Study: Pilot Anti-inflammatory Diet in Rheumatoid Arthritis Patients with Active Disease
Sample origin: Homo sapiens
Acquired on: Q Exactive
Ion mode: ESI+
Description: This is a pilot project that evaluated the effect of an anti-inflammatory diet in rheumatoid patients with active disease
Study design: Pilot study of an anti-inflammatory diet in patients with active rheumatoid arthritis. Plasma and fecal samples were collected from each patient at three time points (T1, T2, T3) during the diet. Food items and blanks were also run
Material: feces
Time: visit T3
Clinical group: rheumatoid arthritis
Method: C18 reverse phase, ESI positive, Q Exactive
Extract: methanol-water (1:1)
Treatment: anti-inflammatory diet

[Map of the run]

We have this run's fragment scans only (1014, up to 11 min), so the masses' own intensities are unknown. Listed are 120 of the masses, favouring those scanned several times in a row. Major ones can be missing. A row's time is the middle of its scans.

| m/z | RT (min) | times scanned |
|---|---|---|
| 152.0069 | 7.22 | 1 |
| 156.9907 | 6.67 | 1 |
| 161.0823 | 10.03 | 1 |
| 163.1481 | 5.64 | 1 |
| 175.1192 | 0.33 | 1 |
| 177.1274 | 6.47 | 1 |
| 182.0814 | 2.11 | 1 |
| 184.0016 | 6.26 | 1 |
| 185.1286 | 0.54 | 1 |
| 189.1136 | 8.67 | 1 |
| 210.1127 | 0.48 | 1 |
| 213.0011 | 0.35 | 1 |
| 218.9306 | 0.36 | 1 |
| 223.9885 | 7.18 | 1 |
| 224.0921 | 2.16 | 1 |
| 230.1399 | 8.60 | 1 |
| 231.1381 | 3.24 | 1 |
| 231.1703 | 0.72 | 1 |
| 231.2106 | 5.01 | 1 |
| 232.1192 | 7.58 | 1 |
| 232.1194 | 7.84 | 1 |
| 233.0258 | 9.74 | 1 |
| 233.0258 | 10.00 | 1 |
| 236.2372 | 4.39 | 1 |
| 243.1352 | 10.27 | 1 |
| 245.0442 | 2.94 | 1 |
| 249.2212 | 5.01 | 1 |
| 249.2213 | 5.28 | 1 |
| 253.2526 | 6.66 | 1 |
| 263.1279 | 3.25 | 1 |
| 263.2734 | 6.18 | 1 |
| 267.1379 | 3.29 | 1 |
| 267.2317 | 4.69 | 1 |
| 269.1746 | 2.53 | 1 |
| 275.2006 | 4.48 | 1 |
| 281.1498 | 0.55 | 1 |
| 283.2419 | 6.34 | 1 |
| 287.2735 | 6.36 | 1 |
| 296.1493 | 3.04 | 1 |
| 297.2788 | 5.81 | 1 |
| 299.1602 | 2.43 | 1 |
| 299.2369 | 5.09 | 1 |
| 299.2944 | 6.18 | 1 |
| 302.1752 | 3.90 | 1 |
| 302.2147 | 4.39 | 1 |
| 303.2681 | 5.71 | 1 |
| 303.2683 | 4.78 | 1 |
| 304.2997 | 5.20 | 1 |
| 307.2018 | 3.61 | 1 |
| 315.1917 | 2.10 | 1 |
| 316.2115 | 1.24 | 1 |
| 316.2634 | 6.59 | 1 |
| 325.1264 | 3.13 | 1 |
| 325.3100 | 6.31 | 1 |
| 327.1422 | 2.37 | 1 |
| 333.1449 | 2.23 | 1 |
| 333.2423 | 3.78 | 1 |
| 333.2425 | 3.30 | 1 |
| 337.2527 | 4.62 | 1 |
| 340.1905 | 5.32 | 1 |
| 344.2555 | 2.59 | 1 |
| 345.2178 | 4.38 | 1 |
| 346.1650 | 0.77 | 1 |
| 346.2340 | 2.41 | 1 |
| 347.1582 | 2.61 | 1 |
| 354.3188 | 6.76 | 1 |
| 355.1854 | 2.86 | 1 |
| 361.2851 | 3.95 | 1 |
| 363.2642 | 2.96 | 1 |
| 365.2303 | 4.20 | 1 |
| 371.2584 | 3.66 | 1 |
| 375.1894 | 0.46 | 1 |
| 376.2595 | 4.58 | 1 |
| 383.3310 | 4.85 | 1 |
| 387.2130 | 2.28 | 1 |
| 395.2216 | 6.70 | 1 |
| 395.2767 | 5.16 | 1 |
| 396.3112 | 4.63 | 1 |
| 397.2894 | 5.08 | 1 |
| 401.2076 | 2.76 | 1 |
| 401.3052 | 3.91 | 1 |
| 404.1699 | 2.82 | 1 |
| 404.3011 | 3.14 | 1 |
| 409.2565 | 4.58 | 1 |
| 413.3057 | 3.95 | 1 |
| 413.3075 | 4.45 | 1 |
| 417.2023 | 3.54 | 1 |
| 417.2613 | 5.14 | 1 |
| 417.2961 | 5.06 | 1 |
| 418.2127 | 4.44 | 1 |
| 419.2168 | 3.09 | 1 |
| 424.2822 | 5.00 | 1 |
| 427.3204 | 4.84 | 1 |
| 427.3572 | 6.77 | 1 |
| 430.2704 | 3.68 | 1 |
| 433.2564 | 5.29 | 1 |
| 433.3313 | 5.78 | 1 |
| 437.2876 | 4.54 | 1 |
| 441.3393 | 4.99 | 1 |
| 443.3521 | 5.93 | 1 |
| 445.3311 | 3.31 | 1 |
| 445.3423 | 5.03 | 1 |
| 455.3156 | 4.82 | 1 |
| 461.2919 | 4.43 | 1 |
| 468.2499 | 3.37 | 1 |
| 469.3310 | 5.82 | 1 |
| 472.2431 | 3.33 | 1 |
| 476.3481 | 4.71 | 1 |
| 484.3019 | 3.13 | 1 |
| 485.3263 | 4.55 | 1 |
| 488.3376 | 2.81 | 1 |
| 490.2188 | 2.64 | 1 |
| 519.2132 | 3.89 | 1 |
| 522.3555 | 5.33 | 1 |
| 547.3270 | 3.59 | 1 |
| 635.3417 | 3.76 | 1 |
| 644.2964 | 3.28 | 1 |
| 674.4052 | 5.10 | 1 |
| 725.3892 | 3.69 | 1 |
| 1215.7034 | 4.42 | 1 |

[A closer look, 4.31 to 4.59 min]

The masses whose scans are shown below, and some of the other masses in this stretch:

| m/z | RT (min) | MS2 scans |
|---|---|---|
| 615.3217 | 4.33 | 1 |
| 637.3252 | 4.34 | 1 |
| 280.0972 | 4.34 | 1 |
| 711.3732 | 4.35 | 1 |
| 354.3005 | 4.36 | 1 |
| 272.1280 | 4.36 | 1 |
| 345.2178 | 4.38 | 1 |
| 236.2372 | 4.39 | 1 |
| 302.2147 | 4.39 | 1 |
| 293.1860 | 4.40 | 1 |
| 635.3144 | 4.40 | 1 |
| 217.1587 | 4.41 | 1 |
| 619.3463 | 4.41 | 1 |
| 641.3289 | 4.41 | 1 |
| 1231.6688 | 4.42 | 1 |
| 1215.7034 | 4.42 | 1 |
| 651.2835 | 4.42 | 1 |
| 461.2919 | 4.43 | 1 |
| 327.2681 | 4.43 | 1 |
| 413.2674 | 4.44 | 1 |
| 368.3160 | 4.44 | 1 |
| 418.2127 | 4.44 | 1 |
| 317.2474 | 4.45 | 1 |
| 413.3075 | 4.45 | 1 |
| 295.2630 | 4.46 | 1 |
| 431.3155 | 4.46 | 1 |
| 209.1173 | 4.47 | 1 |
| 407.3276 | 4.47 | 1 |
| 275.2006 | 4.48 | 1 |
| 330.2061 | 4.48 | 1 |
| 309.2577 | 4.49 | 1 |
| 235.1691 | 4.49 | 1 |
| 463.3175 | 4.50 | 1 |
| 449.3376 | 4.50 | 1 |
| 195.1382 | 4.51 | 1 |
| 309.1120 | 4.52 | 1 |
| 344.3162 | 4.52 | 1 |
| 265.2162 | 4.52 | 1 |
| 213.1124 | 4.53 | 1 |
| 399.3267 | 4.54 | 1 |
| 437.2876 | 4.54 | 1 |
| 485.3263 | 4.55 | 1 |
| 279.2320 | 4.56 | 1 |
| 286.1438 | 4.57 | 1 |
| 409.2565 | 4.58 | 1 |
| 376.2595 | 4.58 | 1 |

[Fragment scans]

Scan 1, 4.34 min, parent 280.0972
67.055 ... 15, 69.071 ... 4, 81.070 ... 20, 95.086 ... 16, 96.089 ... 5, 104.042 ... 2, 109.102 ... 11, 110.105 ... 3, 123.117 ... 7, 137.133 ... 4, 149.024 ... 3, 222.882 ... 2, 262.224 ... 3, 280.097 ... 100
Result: Tentative composition C17H14NO3+. Another ion of the same compound would help confirm this.

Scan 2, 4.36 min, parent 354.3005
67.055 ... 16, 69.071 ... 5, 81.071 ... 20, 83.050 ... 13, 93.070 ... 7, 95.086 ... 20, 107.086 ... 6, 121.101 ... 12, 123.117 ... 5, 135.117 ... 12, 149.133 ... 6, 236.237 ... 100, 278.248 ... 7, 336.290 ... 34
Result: C21H40NO3+; most likely C21H39NO3 as [M+H]+. No structure assigned. (p = 0.90).
Assigned peaks:
  67.055 = C5H7+
  69.071 = C5H9+
  81.071 = C6H9+
  83.050 = C5H7O+
  93.070 = C7H9+
  95.086 = C7H11+
  107.086 = C8H11+
  121.101 = C9H13+
  123.117 = C9H15+
  135.117 = C10H15+
  149.133 = C11H17+
  236.237 = C16H30N+
  278.248 = C18H32NO+ loss of C3H8O2
  336.290 = C21H38NO2+ loss of H2O

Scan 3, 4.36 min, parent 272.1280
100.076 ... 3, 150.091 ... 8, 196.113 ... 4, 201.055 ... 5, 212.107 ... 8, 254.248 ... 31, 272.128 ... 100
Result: C16H18NO3+; most likely C16H17NO3 as [M+H]+. No structure assigned.

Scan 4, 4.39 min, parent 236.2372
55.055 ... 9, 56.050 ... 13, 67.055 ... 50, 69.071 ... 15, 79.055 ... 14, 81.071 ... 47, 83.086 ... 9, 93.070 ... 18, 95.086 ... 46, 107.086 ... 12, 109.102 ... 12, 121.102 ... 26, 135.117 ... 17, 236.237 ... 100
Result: C16H30N+; most likely C16H29N as [M+H]+. No structure assigned. (p = 0.81).
Assigned peaks:
  55.055 = C4H7+
  56.050 = C3H6N+
  67.055 = C5H7+
  69.071 = C5H9+
  79.055 = C6H7+
  81.071 = C6H9+
  83.086 = C6H11+
  93.070 = C7H9+
  95.086 = C7H11+
  107.086 = C8H11+
  109.102 = C8H13+
  121.102 = C9H13+
  135.117 = C10H15+
  236.237 = C16H30N+ (precursor)
Ranked candidates for C16H29N [M+H]+:
  CCCCC=CC=CC=CCCCCCCN (in silico): 0.12
  none of these: 0.88

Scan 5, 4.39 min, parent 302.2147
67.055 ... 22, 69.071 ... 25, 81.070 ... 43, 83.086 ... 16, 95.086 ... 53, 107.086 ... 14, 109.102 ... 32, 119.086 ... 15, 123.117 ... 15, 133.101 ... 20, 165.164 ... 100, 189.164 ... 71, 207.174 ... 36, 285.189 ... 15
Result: Tentative composition C16H32NO2S+. (p = 0.81).
Assigned peaks:
  67.055 = C5H7+
  69.071 = C5H9+
  81.070 = C6H9+
  83.086 = C6H11+
  95.086 = C7H11+
  107.086 = C8H11+
  109.102 = C8H13+
  119.086 = C9H11+
  123.117 = C9H15+
  133.101 = C10H13+
  165.164 = C12H21+
  189.164 = C14H21+
  207.174 = C14H23O+
  285.189 = C16H29O2S+ loss of NH3

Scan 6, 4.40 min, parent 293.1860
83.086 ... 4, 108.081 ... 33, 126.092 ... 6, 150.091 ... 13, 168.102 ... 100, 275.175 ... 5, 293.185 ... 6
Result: Composition C16H25N2O3+; not identified further. (p = 0.98).
Assigned peaks:
  83.086 = C6H11+
  108.081 = C7H10N+
  126.092 = C7H12NO+
  150.091 = C9H12NO+
  168.102 = C9H14NO2+
  275.175 = C16H23N2O2+ loss of H2O
  293.185 = C16H25N2O3+ (precursor)

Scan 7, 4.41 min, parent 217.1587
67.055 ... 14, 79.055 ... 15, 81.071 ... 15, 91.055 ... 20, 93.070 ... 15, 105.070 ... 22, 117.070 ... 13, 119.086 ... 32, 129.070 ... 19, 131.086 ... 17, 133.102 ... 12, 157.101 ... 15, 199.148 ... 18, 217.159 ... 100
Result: Composition C15H21O+; not identified further. (p = 1.00).
Assigned peaks:
  67.055 = C5H7+
  79.055 = C6H7+
  81.071 = C6H9+
  91.055 = C7H7+
  93.070 = C7H9+
  105.070 = C8H9+
  117.070 = C9H9+
  119.086 = C9H11+ loss of C6H10O
  129.070 = C10H9+ loss of C5H12O
  131.086 = C10H11+ loss of C5H10O
  133.102 = C10H13+ loss of C5H8O
  157.101 = C12H13+ loss of C3H8O
  199.148 = C15H19+ loss of H2O
  217.159 = C15H21O+ (precursor)

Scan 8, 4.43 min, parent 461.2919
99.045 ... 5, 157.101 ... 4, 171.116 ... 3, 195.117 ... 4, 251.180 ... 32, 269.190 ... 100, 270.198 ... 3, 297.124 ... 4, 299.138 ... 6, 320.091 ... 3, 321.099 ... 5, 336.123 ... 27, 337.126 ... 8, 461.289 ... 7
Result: C27H41O6+; most likely C27H40O6 as [M+H]+. No structure assigned. (p = 0.87). Class: Steroids and steroid derivatives.
Assigned peaks:
  99.045 = C5H7O2+
  251.180 = C19H23+
  269.190 = C19H25O+
  461.289 = C27H41O6+ (precursor)

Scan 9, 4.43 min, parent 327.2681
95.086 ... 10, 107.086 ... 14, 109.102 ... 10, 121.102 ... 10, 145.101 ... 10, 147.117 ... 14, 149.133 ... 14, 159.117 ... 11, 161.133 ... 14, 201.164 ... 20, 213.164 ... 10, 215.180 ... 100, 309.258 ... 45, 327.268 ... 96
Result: Composition C23H35O+; not identified further. (p = 1.00). Class: Steroids and steroid derivatives.
Assigned peaks:
  95.086 = C7H11+
  107.086 = C8H11+
  109.102 = C8H13+
  121.102 = C9H13+
  145.101 = C11H13+
  147.117 = C11H15+
  149.133 = C11H17+
  159.117 = C12H15+
  161.133 = C12H17+
  201.164 = C15H21+
  213.164 = C16H21+
  215.180 = C16H23+
  309.258 = C23H33+ loss of H2O
  327.268 = C23H35O+ (precursor)
Ranked candidates for C23H34O [M+H]+:
  C=C1C=CCC23CCC4C(CCC5CC(O)CCC54C)C2CCC13: 0.07
  C#CC(C)C1CCC2C3CC=C4CC(O)CCC4(C)C3CCC12C: 0.06
  CC1CC(O)CC2CCC3=C4CCC5CCCCC5C4=CCC3C12: 0.03
  none of these: 0.84

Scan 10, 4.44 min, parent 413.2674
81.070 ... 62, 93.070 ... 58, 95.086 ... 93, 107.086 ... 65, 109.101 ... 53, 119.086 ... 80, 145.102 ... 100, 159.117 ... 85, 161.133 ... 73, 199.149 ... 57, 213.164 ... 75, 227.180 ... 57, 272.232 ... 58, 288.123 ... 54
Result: Fragments with one fitting formula: 161.133 C12H17+, 159.117 C12H15+, 145.102 C11H13+, 119.086 C9H11+, 109.101 C8H13+, 107.086 C8H11+, 95.086 C7H11+, 93.070 C7H9+, 81.070 C6H9+. No formula scored well. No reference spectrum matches.

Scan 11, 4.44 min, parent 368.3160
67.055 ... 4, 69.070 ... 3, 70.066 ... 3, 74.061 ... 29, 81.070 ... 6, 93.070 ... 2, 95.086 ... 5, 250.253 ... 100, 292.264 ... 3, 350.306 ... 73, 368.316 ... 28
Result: Composition C22H42NO3+; not identified further. (p = 0.98).
Assigned peaks:
  67.055 = C5H7+
  74.061 = C3H8NO+
  81.070 = C6H9+
  95.086 = C7H11+
  250.253 = C17H32N+
  350.306 = C22H40NO2+ loss of H2O
  368.316 = C22H42NO3+ (precursor)

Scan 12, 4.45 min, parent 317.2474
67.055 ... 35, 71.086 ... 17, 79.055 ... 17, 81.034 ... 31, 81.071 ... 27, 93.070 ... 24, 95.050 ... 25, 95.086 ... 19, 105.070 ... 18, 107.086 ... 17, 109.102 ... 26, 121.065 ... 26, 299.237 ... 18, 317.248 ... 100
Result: Composition C21H33O2+; not identified further. (p = 0.99).
Assigned peaks:
  67.055 = C5H7+
  71.086 = C5H11+
  79.055 = C6H7+
  81.034 = C5H5O+
  81.071 = C6H9+
  93.070 = C7H9+
  95.050 = C6H7O+
  95.086 = C7H11+
  105.070 = C8H9+
  107.086 = C8H11+
  109.102 = C8H13+
  121.065 = C8H9O+
  299.237 = C21H31O+ loss of H2O
  317.248 = C21H33O2+ (precursor)
Ranked candidates for C21H32O2 [M+H]+:
  CCCCCC(=O)C=CC=CCCCCCCCc1ccco1 (in silico): 0.11
  none of these: 0.89

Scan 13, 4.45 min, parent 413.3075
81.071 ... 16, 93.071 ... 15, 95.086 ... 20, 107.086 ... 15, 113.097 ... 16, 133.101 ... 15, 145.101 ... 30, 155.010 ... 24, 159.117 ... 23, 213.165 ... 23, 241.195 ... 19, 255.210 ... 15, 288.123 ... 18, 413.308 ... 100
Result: Fragments with one fitting formula: 159.117 C12H15+, 145.101 C11H13+, 133.101 C10H13+, 113.097 C7H13O+, 107.086 C8H11+, 95.086 C7H11+, 93.071 C7H9+, 81.071 C6H9+. No formula scored well. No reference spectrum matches.

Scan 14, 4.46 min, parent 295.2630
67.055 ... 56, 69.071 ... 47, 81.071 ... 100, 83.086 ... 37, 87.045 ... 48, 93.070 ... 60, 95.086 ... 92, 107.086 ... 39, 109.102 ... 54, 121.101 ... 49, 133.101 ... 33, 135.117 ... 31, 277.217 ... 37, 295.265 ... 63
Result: Composition C19H35O2+; not identified further. (p = 0.99).
Assigned peaks:
  67.055 = C5H7+
  69.071 = C5H9+
  81.071 = C6H9+
  83.086 = C6H11+
  87.045 = C4H7O2+
  93.070 = C7H9+
  95.086 = C7H11+
  107.086 = C8H11+
  109.102 = C8H13+
  121.101 = C9H13+
  133.101 = C10H13+
  135.117 = C10H15+
  295.265 = C19H35O2+ (precursor)

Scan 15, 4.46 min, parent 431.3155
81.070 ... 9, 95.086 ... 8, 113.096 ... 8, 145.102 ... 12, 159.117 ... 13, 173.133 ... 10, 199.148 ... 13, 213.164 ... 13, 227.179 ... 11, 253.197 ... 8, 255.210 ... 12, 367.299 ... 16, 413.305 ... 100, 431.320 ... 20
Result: Composition C27H43O4+; not identified further. (p = 1.00). Class: Steroids and steroid derivatives.
Assigned peaks:
  81.070 = C6H9+
  95.086 = C7H11+
  113.096 = C7H13O+
  145.102 = C11H13+
  159.117 = C12H15+
  173.133 = C13H17+
  199.148 = C15H19+
  213.164 = C16H21+
  413.305 = C27H41O3+ loss of H2O
  431.320 = C27H43O4+ (precursor)

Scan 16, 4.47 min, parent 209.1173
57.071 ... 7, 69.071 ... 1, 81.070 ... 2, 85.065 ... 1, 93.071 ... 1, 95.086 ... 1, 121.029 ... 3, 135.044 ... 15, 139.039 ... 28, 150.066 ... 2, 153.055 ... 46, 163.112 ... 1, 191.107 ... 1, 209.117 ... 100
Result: Composition C12H17O3+; not identified further. (p = 0.99).
Assigned peaks:
  57.071 = C4H9+
  121.029 = C7H5O2+ loss of C5H12O
  135.044 = C8H7O2+ loss of C4H10O
  139.039 = C7H7O3+ loss of C5H10
  153.055 = C8H9O3+ loss of C4H8
  209.117 = C12H17O3+ (precursor)

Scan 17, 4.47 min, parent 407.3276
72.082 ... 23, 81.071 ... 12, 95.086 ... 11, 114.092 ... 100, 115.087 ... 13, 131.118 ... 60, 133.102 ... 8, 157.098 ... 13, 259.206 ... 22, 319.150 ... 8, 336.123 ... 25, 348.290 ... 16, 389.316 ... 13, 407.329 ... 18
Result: Composition C24H43N2O3+; not identified further. (p = 0.94).
Assigned peaks:
  72.082 = C4H10N+
  81.071 = C6H9+
  95.086 = C7H11+
  114.092 = C6H12NO+
  115.087 = C5H11N2O+
  131.118 = C6H15N2O+
  133.102 = C10H13+
  157.098 = C7H13N2O2+
  259.206 = C18H27O+
  348.290 = C22H38NO2+ loss of C2H5NO
  389.316 = C24H41N2O2+ loss of H2O
  407.329 = C24H43N2O3+ (precursor)

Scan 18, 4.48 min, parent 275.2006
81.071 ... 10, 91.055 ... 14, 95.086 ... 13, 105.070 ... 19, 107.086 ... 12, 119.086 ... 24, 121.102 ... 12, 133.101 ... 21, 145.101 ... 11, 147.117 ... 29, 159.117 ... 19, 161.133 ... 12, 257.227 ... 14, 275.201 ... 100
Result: Composition C18H27O2+; not identified further. (p = 1.00). Class: Fatty Acyls.
Assigned peaks:
  81.071 = C6H9+
  91.055 = C7H7+
  95.086 = C7H11+
  105.070 = C8H9+
  107.086 = C8H11+
  119.086 = C9H11+
  121.102 = C9H13+
  133.101 = C10H13+
  145.101 = C11H13+
  147.117 = C11H15+
  159.117 = C12H15+
  161.133 = C12H17+
  275.201 = C18H27O2+ (precursor)

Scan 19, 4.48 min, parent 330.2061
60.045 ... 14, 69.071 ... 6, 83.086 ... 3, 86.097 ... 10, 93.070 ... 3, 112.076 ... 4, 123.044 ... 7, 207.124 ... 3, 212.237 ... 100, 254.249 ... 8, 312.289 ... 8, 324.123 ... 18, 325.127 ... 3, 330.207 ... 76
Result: Tentative composition C20H28NO3+. Some main peaks are unassigned, so the spectrum may be mixed.

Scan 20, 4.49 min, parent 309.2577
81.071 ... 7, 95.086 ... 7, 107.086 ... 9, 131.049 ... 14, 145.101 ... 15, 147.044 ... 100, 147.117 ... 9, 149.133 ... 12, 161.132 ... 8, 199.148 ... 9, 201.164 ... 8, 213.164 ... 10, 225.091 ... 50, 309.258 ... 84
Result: Tentative composition C23H33+. This scan alone may not settle the call. Some main peaks are unassigned, so the spectrum may be mixed.

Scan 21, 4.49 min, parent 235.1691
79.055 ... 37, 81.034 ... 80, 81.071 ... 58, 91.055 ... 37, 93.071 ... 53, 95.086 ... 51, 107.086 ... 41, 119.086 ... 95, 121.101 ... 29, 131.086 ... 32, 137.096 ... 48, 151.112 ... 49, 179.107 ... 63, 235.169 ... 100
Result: Composition C15H23O2+; not identified further. (p = 1.00).
Assigned peaks:
  79.055 = C6H7+
  81.034 = C5H5O+
  81.071 = C6H9+
  91.055 = C7H7+
  93.071 = C7H9+
  95.086 = C7H11+
  107.086 = C8H11+
  119.086 = C9H11+
  121.101 = C9H13+
  131.086 = C10H11+
  137.096 = C9H13O+ loss of C6H10O
  151.112 = C10H15O+ loss of C5H8O
  179.107 = C11H15O2+ loss of C4H8
  235.169 = C15H23O2+ (precursor)

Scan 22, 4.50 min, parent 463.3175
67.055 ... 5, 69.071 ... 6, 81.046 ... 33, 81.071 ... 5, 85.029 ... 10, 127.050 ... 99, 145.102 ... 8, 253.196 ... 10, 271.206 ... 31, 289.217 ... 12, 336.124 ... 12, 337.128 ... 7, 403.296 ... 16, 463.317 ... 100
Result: Tentative composition C29H44NaO3+. Another ion of the same compound would help confirm this.

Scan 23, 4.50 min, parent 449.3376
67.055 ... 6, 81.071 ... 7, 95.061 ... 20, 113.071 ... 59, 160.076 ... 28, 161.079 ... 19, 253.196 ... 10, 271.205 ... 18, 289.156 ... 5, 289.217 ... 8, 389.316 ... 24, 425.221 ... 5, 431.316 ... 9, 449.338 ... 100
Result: Tentative composition C26H45N2O4+. (p = 0.73).
Assigned peaks:
  67.055 = C5H7+
  81.071 = C6H9+
  95.061 = C5H7N2+
  113.071 = C5H9N2O+
  160.076 = C10H10NO+
  271.205 = C19H27O+
  289.217 = C19H29O2+
  389.316 = C24H41N2O2+ loss of C2H4O2
  449.338 = C26H45N2O4+ (precursor)

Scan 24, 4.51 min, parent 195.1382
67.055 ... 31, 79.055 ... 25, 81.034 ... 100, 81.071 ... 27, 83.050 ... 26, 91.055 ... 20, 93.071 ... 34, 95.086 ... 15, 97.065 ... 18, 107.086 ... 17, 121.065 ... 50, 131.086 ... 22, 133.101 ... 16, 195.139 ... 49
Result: Composition C12H19O2+; not identified further. (p = 1.00).
Assigned peaks:
  67.055 = C5H7+
  79.055 = C6H7+
  81.034 = C5H5O+
  81.071 = C6H9+
  83.050 = C5H7O+
  91.055 = C7H7+
  93.071 = C7H9+
  95.086 = C7H11+
  97.065 = C6H9O+ loss of C6H10O
  107.086 = C8H11+ loss of C4H8O2
  121.065 = C8H9O+ loss of C4H10O
  131.086 = C10H11+
  133.101 = C10H13+ loss of C2H6O2
  195.139 = C12H19O2+ (precursor)

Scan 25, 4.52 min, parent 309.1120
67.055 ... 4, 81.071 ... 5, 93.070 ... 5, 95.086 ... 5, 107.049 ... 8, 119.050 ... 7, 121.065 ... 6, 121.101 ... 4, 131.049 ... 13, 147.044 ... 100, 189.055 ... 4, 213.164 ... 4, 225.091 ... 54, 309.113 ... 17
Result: C19H16O4, [M+H]+: Bisdemethoxycurcumin or an isomer (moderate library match). O=C(C=Cc1ccc(O)cc1)CC(=O)C=Cc1ccc(O)cc1 Could also be 5-hydroxy-1,7-bis(4-hydroxyphenyl)hepta-1,4,6-trien-3-one (O=C(C=Cc1ccc(O)cc1)C=C(O)C=Cc1ccc(O)cc1).
Assigned peaks:
  107.049 = C7H7O+
  119.050 = C8H7O+
  121.065 = C8H9O+
  131.049 = C9H7O+
  147.044 = C9H7O2+
  189.055 = C11H9O3+
  225.091 = C15H13O2+ loss of C4H4O2
  309.113 = C19H17O4+ (precursor)

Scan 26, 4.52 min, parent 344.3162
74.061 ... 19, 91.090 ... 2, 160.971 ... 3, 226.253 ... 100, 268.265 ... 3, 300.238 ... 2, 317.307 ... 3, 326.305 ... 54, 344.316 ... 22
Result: Tentatively the lipid Cer 20:0;O2 (C20H41NO3, [M+H]+). (p = 0.57).
Assigned peaks:
  74.061 = C3H8NO+
  226.253 = C15H32N+
  326.305 = C20H40NO2+ loss of H2O
  344.316 = C20H42NO3+ (precursor)

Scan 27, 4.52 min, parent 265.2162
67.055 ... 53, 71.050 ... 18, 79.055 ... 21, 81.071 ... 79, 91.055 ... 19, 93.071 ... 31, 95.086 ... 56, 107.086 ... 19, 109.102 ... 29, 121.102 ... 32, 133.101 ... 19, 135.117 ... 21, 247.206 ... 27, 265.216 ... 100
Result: Composition C17H29O2+; not identified further. (p = 1.00). Class: Fatty Acyls.
Assigned peaks:
  67.055 = C5H7+
  71.050 = C4H7O+
  79.055 = C6H7+
  81.071 = C6H9+
  91.055 = C7H7+
  93.071 = C7H9+
  95.086 = C7H11+
  107.086 = C8H11+
  109.102 = C8H13+
  121.102 = C9H13+
  133.101 = C10H13+
  135.117 = C10H15+
  247.206 = C17H27O+ loss of H2O
  265.216 = C17H29O2+ (precursor)

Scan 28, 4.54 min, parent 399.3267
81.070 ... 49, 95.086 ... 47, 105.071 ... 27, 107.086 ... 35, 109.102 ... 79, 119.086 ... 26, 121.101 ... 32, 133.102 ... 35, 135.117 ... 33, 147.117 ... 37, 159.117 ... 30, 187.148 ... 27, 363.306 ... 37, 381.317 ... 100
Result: Composition C27H43O2+; not identified further. (p = 1.00). Class: Steroids and steroid derivatives.
Assigned peaks:
  81.070 = C6H9+
  95.086 = C7H11+
  105.071 = C8H9+
  107.086 = C8H11+
  109.102 = C8H13+
  119.086 = C9H11+
  121.101 = C9H13+
  133.102 = C10H13+
  135.117 = C10H15+
  147.117 = C11H15+
  159.117 = C12H15+
  187.148 = C14H19+
  363.306 = C27H39+ loss of 2 H2O
  381.317 = C27H41O+ loss of H2O

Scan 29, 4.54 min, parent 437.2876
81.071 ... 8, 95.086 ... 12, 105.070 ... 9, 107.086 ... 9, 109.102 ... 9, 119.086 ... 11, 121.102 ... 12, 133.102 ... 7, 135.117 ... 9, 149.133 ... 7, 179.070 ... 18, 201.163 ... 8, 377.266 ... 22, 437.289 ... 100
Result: Mass differences fit C2H4O2 to 377.266. Fragments with one fitting formula: 149.133 C11H17+, 135.117 C10H15+, 133.102 C10H13+, 121.102 C9H13+, 119.086 C9H11+, 109.102 C8H13+, 107.086 C8H11+, 105.070 C8H9+, 95.086 C7H11+, 81.071 C6H9+. No formula scored well. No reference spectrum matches.

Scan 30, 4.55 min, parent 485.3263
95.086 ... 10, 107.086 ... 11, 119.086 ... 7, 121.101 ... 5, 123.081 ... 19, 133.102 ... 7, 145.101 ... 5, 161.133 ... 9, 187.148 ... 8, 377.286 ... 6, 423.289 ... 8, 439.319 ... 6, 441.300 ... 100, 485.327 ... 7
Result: Composition C30H45O5+; not identified further. (p = 0.99).
Assigned peaks:
  95.086 = C7H11+
  107.086 = C8H11+
  119.086 = C9H11+
  121.101 = C9H13+
  123.081 = C8H11O+
  133.102 = C10H13+
  145.101 = C11H13+
  161.133 = C12H17+
  187.148 = C14H19+
  423.289 = C28H39O3+ loss of C2H6O2
  441.300 = C28H41O4+ loss of C2H4O
  485.327 = C30H45O5+ (precursor)

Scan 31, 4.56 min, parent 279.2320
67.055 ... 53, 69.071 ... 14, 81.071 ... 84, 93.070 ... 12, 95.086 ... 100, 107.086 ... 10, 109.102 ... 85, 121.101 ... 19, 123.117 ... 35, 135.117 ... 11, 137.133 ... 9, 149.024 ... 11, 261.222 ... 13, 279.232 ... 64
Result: Composition C18H31O2+; not identified further. (p = 1.00). Class: Fatty Acyls.
Assigned peaks:
  67.055 = C5H7+
  69.071 = C5H9+
  81.071 = C6H9+
  93.070 = C7H9+
  95.086 = C7H11+
  107.086 = C8H11+
  109.102 = C8H13+
  121.101 = C9H13+
  123.117 = C9H15+
  135.117 = C10H15+
  137.133 = C10H17+
  261.222 = C18H29O+ loss of H2O
  279.232 = C18H31O2+ (precursor)

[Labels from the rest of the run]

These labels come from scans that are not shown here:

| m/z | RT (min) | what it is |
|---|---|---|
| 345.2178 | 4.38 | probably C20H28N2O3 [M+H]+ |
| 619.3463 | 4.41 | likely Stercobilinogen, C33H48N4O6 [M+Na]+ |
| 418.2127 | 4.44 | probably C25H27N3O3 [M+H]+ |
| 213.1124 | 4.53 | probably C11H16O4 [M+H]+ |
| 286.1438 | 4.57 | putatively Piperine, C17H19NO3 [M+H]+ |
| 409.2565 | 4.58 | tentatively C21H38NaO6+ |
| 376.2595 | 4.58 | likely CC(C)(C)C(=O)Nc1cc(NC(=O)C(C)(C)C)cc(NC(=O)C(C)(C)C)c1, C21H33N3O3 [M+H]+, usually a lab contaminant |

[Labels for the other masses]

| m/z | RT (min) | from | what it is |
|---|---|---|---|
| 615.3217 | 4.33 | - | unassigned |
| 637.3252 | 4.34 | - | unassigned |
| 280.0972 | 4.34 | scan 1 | tentatively C17H14NO3+ |
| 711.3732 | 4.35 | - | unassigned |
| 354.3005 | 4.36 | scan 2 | probably C21H39NO3 [M+H]+ |
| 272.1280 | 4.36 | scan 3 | probably C16H17NO3 [M+H]+ |
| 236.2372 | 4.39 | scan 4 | probably C16H29N [M+H]+ |
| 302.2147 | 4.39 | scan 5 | tentatively C16H32NO2S+ |
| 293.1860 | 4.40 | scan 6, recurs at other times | C16H25N2O3+ (perhaps background, or a peak's tail) |
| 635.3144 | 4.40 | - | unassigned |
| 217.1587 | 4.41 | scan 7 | C15H21O+ |
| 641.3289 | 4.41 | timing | probably [M+2Na-H]+ of the molecule that gives 619.3463 (likely Stercobilinogen) |
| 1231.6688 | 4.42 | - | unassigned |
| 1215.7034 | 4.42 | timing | probably [2M+Na]+ of the molecule that gives 619.3463 (likely Stercobilinogen) |
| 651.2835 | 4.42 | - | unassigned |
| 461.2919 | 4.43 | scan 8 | probably C27H40O6 [M+H]+ |
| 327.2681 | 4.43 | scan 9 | C23H35O+ |
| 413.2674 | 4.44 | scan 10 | unassigned |
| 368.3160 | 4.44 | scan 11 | C22H42NO3+ |
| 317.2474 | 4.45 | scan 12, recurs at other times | C21H33O2+ (perhaps background, or a peak's tail) |
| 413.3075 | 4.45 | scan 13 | unassigned |
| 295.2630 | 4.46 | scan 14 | C19H35O2+ |
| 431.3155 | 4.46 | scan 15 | C27H43O4+ |
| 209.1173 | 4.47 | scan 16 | C12H17O3+ |
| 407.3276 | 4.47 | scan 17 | C24H43N2O3+ |
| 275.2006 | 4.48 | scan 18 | C18H27O2+ |
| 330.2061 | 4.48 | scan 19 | tentatively C20H28NO3+ (the spectrum may be mixed) |
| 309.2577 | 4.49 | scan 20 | tentatively C23H33+ (the spectrum may be mixed) |
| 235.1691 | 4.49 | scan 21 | C15H23O2+ |
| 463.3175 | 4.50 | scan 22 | tentatively C29H44NaO3+ |
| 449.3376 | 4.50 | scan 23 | tentatively C26H45N2O4+ |
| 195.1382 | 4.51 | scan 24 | C12H19O2+ |
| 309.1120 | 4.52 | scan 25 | tentatively Bisdemethoxycurcumin or an isomer, C19H16O4 [M+H]+ |
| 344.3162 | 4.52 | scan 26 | tentatively Cer 20:0;O2, C20H41NO3 [M+H]+ |
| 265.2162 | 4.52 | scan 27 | C17H29O2+ |
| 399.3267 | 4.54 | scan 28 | C27H43O2+ |
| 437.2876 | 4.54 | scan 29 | unassigned |
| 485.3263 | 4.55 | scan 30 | C30H45O5+ |
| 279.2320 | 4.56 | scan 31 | C18H31O2+ |

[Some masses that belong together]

- At 4.41 min, 3 masses probably come from one molecule, likely Stercobilinogen (C33H48N4O6): 619.3463 [M+Na]+, 641.3289 [M+2Na-H]+ and 1215.7034 [2M+Na]+.